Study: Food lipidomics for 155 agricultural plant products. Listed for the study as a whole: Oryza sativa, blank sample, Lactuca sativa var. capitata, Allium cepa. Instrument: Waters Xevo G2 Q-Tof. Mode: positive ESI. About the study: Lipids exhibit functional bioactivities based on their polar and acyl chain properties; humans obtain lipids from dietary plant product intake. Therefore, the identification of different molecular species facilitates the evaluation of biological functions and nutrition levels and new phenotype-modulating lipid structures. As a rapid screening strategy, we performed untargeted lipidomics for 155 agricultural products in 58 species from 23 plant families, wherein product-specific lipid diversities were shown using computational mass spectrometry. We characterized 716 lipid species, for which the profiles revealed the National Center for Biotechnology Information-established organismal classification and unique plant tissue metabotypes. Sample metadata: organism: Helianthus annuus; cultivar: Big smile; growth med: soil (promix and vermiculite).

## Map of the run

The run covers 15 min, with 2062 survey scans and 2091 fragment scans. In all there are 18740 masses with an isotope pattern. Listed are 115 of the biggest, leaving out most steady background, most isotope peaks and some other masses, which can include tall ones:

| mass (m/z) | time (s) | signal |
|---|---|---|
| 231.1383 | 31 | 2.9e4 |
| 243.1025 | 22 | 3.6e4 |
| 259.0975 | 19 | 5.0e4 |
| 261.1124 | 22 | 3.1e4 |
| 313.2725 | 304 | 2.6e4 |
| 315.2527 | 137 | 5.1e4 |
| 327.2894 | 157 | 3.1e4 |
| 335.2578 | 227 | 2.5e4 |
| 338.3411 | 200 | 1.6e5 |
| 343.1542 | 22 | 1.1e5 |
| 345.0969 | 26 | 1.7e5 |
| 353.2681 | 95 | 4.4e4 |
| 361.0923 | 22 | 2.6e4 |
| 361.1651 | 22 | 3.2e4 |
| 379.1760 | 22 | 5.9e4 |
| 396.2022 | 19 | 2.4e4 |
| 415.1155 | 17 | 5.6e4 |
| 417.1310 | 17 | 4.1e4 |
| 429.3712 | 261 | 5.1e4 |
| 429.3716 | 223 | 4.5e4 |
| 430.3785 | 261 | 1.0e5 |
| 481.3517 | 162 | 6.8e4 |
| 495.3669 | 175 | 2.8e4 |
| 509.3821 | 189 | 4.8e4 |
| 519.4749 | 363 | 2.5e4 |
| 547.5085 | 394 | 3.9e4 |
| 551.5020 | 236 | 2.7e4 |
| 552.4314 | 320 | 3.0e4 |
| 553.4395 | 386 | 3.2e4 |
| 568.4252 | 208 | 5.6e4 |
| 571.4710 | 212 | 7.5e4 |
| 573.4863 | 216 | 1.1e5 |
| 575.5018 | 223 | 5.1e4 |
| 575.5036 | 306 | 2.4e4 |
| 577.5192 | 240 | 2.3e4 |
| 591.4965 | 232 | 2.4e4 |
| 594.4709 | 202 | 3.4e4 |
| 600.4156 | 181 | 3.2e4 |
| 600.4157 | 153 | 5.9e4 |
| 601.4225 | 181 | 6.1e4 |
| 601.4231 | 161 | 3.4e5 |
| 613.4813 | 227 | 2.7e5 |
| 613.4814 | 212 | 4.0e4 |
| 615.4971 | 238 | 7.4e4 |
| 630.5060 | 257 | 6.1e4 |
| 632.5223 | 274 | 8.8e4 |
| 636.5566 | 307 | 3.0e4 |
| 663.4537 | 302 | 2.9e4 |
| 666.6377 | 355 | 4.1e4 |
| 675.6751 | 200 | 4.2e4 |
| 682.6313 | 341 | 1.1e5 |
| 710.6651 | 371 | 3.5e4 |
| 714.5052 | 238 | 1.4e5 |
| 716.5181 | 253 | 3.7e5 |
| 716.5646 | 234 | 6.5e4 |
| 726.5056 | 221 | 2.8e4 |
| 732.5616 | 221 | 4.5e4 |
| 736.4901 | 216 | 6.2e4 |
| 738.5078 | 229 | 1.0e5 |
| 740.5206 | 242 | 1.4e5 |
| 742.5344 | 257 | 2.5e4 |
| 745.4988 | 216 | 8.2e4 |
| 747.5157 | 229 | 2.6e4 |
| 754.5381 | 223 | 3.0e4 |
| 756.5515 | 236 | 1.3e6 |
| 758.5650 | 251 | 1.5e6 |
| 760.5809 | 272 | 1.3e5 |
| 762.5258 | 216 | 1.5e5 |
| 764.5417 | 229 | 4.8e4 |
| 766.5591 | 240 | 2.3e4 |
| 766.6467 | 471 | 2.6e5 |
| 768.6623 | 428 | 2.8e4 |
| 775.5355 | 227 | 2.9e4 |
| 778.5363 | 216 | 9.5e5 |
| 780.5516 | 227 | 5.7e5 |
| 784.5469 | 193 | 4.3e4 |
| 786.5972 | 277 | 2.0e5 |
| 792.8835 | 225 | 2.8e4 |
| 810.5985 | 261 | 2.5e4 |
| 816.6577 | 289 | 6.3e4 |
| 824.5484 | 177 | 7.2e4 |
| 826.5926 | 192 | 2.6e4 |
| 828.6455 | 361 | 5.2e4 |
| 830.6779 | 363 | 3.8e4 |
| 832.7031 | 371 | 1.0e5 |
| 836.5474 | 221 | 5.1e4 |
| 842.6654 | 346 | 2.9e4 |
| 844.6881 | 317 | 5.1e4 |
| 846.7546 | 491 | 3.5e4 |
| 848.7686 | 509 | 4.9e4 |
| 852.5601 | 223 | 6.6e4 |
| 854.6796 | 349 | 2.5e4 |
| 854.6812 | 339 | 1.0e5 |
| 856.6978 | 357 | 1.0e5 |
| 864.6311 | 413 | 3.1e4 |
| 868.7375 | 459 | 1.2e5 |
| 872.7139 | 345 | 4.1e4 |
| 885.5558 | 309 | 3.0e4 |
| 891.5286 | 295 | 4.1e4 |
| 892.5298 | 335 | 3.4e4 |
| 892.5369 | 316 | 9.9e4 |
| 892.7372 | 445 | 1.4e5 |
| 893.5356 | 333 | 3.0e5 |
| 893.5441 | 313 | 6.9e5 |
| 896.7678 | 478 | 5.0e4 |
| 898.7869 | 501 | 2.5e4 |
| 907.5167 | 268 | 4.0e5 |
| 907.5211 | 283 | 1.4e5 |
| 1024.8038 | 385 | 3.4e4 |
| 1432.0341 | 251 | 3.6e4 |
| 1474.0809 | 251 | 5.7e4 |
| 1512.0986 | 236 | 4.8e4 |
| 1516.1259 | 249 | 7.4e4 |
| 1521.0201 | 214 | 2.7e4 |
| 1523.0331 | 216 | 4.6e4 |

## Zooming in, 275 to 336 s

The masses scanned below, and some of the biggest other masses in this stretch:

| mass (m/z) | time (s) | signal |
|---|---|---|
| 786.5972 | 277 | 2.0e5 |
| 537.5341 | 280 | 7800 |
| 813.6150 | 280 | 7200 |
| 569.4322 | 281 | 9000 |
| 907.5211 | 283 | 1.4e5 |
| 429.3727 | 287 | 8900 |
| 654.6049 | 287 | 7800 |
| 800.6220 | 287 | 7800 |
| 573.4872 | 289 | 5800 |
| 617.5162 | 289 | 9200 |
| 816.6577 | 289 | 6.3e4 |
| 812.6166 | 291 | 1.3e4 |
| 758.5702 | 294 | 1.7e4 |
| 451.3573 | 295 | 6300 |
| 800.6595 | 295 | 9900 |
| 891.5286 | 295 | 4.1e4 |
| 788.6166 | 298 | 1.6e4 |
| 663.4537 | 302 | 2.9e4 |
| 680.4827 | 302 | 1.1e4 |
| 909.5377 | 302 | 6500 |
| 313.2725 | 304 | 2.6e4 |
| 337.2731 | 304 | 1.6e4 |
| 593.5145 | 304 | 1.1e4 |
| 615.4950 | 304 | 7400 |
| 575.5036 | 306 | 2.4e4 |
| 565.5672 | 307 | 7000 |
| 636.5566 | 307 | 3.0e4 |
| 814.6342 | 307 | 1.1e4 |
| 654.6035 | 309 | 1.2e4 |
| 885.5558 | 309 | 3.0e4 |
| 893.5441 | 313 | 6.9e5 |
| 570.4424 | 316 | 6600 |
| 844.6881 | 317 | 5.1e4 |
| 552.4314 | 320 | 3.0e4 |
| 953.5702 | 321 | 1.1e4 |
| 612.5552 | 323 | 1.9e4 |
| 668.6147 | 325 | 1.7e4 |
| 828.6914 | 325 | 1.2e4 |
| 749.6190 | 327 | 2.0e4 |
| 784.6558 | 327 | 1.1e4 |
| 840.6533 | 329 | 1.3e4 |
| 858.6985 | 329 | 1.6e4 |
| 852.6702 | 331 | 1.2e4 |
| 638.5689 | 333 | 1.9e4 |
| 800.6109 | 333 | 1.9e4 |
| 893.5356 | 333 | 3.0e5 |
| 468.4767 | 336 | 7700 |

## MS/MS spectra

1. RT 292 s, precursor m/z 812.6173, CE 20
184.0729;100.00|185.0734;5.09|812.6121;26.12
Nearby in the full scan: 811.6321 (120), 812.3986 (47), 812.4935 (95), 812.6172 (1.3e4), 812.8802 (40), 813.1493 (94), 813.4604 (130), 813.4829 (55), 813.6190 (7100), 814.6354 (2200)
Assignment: PC 38:3, C46H86NO8P, [M+H]+; phosphatidylcholine by its class-specific fragments.
Annotated peaks:
  812.6121 precursor
  184.0729 C5H15NO4P+

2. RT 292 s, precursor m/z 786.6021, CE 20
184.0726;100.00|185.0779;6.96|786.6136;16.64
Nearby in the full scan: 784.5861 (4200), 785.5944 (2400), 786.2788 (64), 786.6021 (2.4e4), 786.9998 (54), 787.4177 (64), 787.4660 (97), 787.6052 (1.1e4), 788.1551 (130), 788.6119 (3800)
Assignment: Lipid: PC 36:2 (C44H84NO8P, [M+H]+).
Annotated peaks:
  184.0726 C5H15NO4P+

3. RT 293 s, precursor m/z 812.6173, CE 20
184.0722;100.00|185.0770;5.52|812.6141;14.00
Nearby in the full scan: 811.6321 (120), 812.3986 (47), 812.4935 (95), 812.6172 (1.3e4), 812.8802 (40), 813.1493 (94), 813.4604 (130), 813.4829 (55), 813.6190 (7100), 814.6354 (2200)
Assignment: Likely formula C46H86NO8P ([M+H]+, ion C46H87NO8P+). Confidence 0.98.
Annotated peaks:
  812.6141 precursor
  184.0722 C5H15NO4P+

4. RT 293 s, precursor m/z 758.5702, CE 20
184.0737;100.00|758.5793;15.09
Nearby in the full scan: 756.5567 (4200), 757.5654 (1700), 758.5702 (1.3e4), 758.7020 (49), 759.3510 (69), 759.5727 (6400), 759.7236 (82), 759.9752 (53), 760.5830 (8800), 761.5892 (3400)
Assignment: Likely formula C42H80NO8P ([M+H]+, ion C42H81NO8P+). Confidence 0.91.
Annotated peaks:
  184.0737 C5H15NO4P+

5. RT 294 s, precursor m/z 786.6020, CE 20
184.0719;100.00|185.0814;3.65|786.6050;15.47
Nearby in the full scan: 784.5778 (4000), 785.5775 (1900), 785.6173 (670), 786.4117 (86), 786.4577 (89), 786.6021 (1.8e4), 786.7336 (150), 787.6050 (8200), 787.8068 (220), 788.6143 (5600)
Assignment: Level 3: PC 36:2 | C44H84NO8P | [M+H]+. Only the total of carbons and double bonds is known.
Annotated peaks:
  786.6050 precursor
  184.0719 C5H15NO4P+

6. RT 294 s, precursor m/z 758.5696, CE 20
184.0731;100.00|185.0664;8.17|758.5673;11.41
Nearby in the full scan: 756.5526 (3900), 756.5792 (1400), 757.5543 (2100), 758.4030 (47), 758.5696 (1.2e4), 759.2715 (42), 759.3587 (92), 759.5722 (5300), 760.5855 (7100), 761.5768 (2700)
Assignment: Likely formula C42H80NO8P ([M+H]+, ion C42H81NO8P+). Confidence 0.93.
Annotated peaks:
  758.5673 precursor
  184.0731 C5H15NO4P+

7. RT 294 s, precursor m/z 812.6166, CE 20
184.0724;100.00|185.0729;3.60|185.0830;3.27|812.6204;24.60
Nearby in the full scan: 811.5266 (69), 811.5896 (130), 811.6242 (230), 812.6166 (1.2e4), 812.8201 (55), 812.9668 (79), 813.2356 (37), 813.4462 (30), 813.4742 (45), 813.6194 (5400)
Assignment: Level 3: PC 38:3 | C46H86NO8P | [M+H]+.
Annotated peaks:
  812.6204 precursor
  184.0724 C5H15NO4P+

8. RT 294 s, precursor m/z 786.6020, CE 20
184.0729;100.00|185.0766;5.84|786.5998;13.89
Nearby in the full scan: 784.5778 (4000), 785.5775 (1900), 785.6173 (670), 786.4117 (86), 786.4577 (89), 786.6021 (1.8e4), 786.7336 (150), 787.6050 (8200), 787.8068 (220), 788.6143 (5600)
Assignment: Composition C44H85NO8P+; not identified further. Confidence 0.99.
Annotated peaks:
  786.5998 precursor
  184.0729 C5H15NO4P+

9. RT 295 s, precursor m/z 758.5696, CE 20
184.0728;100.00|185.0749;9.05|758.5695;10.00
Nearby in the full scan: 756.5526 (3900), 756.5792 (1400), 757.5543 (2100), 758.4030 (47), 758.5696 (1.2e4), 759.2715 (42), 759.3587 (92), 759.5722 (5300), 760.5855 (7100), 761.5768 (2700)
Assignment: Lipid PC 34:2 (C42H80NO8P, [M+H]+); chains and positions are not fixed. Confidence 0.95.
Annotated peaks:
  758.5695 precursor
  184.0728 C5H15NO4P+

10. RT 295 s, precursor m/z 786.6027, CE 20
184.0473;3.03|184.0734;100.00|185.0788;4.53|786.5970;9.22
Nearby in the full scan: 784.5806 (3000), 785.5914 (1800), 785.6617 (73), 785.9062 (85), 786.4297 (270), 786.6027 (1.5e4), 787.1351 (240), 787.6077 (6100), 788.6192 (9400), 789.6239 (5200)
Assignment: Level 3: PC 36:2 | C44H84NO8P | [M+H]+.
Annotated peaks:
  786.5970 precursor
  184.0734 C5H15NO4P+

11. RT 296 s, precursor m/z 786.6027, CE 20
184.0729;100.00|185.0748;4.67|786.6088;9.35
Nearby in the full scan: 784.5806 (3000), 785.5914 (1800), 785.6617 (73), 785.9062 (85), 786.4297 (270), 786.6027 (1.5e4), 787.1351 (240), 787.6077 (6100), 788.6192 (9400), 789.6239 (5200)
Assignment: Composition C44H85NO8P+; not identified further. Confidence 0.96.
Annotated peaks:
  786.6088 precursor
  184.0729 C5H15NO4P+

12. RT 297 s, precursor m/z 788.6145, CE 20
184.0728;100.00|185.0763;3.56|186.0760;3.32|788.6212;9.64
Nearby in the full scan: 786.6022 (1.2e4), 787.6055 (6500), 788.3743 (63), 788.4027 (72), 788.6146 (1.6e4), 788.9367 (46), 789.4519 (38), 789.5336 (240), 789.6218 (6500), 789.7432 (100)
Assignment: Likely formula C44H86NO8P ([M+H]+, ion C44H87NO8P+). Confidence 0.99.
Annotated peaks:
  788.6212 precursor
  184.0728 C5H15NO4P+

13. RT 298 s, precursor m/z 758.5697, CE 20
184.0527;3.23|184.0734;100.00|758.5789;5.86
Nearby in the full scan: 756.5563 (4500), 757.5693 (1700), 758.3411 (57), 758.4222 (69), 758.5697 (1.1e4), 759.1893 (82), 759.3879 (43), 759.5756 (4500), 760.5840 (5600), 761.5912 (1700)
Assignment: Level 3: PC 34:2 | C42H80NO8P | [M+H]+. Sum composition; the individual chains are not resolved.
Annotated peaks:
  184.0734 C5H15NO4P+

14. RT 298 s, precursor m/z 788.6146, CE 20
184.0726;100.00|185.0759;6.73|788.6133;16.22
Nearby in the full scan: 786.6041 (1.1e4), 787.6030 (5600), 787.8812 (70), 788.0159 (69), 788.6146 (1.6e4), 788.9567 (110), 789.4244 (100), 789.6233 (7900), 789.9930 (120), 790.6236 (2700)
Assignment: phosphatidylcholine; PC 36:1; C44H86NO8P; [M+H]+.
Annotated peaks:
  788.6133 precursor
  184.0726 C5H15NO4P+

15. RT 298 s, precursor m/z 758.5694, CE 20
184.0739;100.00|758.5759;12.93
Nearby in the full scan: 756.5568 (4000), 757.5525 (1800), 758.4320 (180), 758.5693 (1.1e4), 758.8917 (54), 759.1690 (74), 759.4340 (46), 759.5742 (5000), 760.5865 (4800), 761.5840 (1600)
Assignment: phosphatidylcholine; PC 34:2; C42H80NO8P; [M+H]+. Only the total of carbons and double bonds is known.
Annotated peaks:
  758.5759 precursor
  184.0739 C5H15NO4P+

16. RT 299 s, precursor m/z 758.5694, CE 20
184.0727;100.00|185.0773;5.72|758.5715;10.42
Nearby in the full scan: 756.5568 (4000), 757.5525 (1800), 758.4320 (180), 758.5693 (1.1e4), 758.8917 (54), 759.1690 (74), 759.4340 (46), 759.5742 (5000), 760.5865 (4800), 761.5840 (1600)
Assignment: Lipid: PC 34:2 (C42H80NO8P, [M+H]+).
Annotated peaks:
  758.5715 precursor
  184.0727 C5H15NO4P+

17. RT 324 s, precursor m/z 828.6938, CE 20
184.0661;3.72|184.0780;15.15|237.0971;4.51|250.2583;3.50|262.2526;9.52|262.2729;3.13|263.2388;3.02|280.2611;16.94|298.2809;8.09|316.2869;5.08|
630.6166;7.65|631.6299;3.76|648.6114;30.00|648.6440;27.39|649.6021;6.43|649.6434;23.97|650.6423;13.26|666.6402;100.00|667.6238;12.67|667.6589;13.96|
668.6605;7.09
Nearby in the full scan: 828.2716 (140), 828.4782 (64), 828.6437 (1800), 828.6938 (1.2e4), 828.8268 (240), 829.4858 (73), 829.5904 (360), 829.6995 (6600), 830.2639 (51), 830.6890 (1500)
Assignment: Likely the lipid HexCer 42:1;O3 (C48H93NO9, [M+H]+). This scan alone may not settle the call. Confidence 0.76.
Annotated peaks:
  668.6605 C42H86NO4+
  667.6589 C43H87O4+
  667.6238 C42H83O5+
  666.6402 C42H84NO4+
  650.6423 C42H84NO3+
  648.6440 C46H82N+
  648.6114 C45H78NO+
  630.6166 C42H80NO2+
  316.2869 C18H38NO3+
  280.2611 C18H34NO+
  262.2526 C18H32N+
  237.0971 C9H17O7+

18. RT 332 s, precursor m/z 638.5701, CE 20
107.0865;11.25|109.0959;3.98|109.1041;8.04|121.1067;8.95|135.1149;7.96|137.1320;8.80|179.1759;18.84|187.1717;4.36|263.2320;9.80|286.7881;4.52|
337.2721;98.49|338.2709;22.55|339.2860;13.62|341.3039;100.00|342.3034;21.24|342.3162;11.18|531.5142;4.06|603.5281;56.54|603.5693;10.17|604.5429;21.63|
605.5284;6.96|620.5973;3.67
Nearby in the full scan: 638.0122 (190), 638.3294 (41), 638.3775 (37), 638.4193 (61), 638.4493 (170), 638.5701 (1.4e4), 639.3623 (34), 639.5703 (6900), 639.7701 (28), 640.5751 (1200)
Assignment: Composition C39H76NO5+; not identified further. Confidence 0.99. Class: Glycerolipids.
Annotated peaks:
  531.5142 C36H67O2+
  342.3162 C24H40N+
  342.3034 C20H40NO3+
  341.3039 C21H41O3+
  338.2709 C20H36NO3+
  337.2721 C21H37O3+
  137.1320 C10H17+
  107.0865 C8H11+

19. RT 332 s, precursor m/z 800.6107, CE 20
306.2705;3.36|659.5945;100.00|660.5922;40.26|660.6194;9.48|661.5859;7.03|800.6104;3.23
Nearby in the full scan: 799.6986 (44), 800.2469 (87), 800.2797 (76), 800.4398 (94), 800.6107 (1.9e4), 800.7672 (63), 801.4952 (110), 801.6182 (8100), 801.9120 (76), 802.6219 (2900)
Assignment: PE 40:2, C45H86NO8P, [M+H]+; phosphatidylethanolamine by its class-specific fragments. Sum composition; the individual chains are not resolved.
Annotated peaks:
  800.6104 precursor
  661.5859 C39H82O5P+
  660.5922 C42H78NO4+
  659.5945 C43H79O4+

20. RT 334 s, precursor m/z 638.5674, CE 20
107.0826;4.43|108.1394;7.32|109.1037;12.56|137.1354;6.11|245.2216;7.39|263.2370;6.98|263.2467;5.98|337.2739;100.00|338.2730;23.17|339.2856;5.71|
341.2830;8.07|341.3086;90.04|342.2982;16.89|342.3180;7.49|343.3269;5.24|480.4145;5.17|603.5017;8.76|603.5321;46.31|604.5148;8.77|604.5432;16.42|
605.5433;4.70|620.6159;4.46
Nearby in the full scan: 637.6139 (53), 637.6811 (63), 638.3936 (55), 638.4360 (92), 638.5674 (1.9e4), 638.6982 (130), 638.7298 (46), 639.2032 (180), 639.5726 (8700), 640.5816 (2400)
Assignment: Composition C39H76NO5+; not identified further. Confidence 0.99.
Annotated peaks:
  603.5321 C39H71O4+
  342.3180 C24H40N+
  342.2982 C20H40NO3+
  341.2830 C24H37O+
  337.2739 C21H37O3+
  263.2370 C18H31O+

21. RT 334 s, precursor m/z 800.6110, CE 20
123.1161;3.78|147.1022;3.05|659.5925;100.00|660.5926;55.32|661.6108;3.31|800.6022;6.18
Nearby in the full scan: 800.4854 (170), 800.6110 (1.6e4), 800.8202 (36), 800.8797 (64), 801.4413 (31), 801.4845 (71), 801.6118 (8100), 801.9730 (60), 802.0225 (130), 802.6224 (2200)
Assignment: Lipid: PE 40:2 (C45H86NO8P, [M+H]+). Only the total of carbons and double bonds is known.
Annotated peaks:
  660.5926 C42H78NO4+

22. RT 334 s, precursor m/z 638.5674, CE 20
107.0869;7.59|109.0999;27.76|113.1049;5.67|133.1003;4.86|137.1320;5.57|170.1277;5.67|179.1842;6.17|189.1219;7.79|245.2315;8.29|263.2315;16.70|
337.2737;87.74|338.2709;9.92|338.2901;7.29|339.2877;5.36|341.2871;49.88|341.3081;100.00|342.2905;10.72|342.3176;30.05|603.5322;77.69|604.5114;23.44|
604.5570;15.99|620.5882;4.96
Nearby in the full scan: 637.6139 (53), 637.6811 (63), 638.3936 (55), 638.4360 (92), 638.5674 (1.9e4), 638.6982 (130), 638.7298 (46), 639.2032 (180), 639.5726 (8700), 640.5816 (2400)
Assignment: Composition C39H76NO5+; not identified further. Confidence 0.91.
Annotated peaks:
  603.5322 C39H71O4+
  342.3176 C24H40N+
  339.2877 C21H39O3+
  338.2709 C20H36NO3+
  337.2737 C21H37O3+
  137.1320 C10H17+
  133.1003 C10H13+
  109.0999 C8H13+
  107.0869 C8H11+

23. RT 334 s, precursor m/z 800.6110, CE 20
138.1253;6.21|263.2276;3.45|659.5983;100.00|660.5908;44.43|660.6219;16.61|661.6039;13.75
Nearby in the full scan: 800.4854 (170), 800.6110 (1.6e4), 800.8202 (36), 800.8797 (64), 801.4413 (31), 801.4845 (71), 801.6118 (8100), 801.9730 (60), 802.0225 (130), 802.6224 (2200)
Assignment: phosphatidylethanolamine; PE 40:2; C45H86NO8P; [M+H]+. Only the total of carbons and double bonds is known.
Annotated peaks:
  660.5908 C42H78NO4+
  659.5983 C43H79O4+

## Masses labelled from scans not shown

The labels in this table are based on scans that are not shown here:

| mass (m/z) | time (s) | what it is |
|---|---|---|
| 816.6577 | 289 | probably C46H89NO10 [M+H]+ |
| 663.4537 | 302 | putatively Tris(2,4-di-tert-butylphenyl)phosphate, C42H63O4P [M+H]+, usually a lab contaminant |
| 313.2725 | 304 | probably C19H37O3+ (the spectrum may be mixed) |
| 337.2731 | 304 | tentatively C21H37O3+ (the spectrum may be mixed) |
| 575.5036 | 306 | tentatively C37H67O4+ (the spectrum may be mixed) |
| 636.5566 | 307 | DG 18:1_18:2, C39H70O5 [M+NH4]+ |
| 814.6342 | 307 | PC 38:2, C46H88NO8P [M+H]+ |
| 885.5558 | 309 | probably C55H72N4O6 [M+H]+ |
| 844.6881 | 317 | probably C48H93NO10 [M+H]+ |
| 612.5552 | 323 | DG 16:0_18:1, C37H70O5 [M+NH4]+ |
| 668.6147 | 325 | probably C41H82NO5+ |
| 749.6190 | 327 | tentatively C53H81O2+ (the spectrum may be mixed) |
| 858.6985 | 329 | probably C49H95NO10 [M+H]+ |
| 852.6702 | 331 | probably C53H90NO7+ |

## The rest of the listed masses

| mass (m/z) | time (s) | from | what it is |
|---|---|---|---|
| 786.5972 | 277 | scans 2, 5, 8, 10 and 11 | PC 36:2, C44H84NO8P [M+H]+ |
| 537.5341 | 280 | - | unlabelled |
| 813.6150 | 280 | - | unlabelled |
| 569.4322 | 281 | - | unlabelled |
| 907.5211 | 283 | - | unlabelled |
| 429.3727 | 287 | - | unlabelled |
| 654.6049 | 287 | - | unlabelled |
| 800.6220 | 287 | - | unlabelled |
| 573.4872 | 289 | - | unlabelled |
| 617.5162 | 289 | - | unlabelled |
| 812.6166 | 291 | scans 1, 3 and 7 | PC 38:3, C46H86NO8P [M+H]+ |
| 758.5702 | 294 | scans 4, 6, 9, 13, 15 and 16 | PC 34:2, C42H80NO8P [M+H]+ |
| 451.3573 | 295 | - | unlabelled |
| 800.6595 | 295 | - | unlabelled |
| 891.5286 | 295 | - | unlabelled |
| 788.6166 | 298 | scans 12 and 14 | PC 36:1, C44H86NO8P [M+H]+ |
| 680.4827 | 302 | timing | probably [M+NH4]+ of the molecule that gives 663.4537 (putatively Tris(2,4-di-tert-butylphenyl)phosphate), usually a lab contaminant |
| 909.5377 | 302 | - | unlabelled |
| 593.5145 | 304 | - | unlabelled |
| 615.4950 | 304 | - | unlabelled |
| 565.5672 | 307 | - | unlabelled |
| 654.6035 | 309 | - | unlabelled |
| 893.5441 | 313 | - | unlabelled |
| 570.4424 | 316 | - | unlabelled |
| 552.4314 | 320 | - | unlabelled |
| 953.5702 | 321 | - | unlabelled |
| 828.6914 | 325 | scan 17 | likely HexCer 42:1;O3, C48H93NO9 [M+H]+ |
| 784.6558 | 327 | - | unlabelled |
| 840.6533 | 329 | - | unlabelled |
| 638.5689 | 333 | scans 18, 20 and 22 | C39H76NO5+ |
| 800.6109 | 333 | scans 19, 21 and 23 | PE 40:2, C45H86NO8P [M+H]+ |
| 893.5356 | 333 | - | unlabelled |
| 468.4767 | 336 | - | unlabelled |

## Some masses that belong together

- At 302 s, 2 masses probably come from one molecule, putatively Tris(2,4-di-tert-butylphenyl)phosphate (C42H63O4P), usually a lab contaminant: 663.4537 [M+H]+ and 680.4827 [M+NH4]+.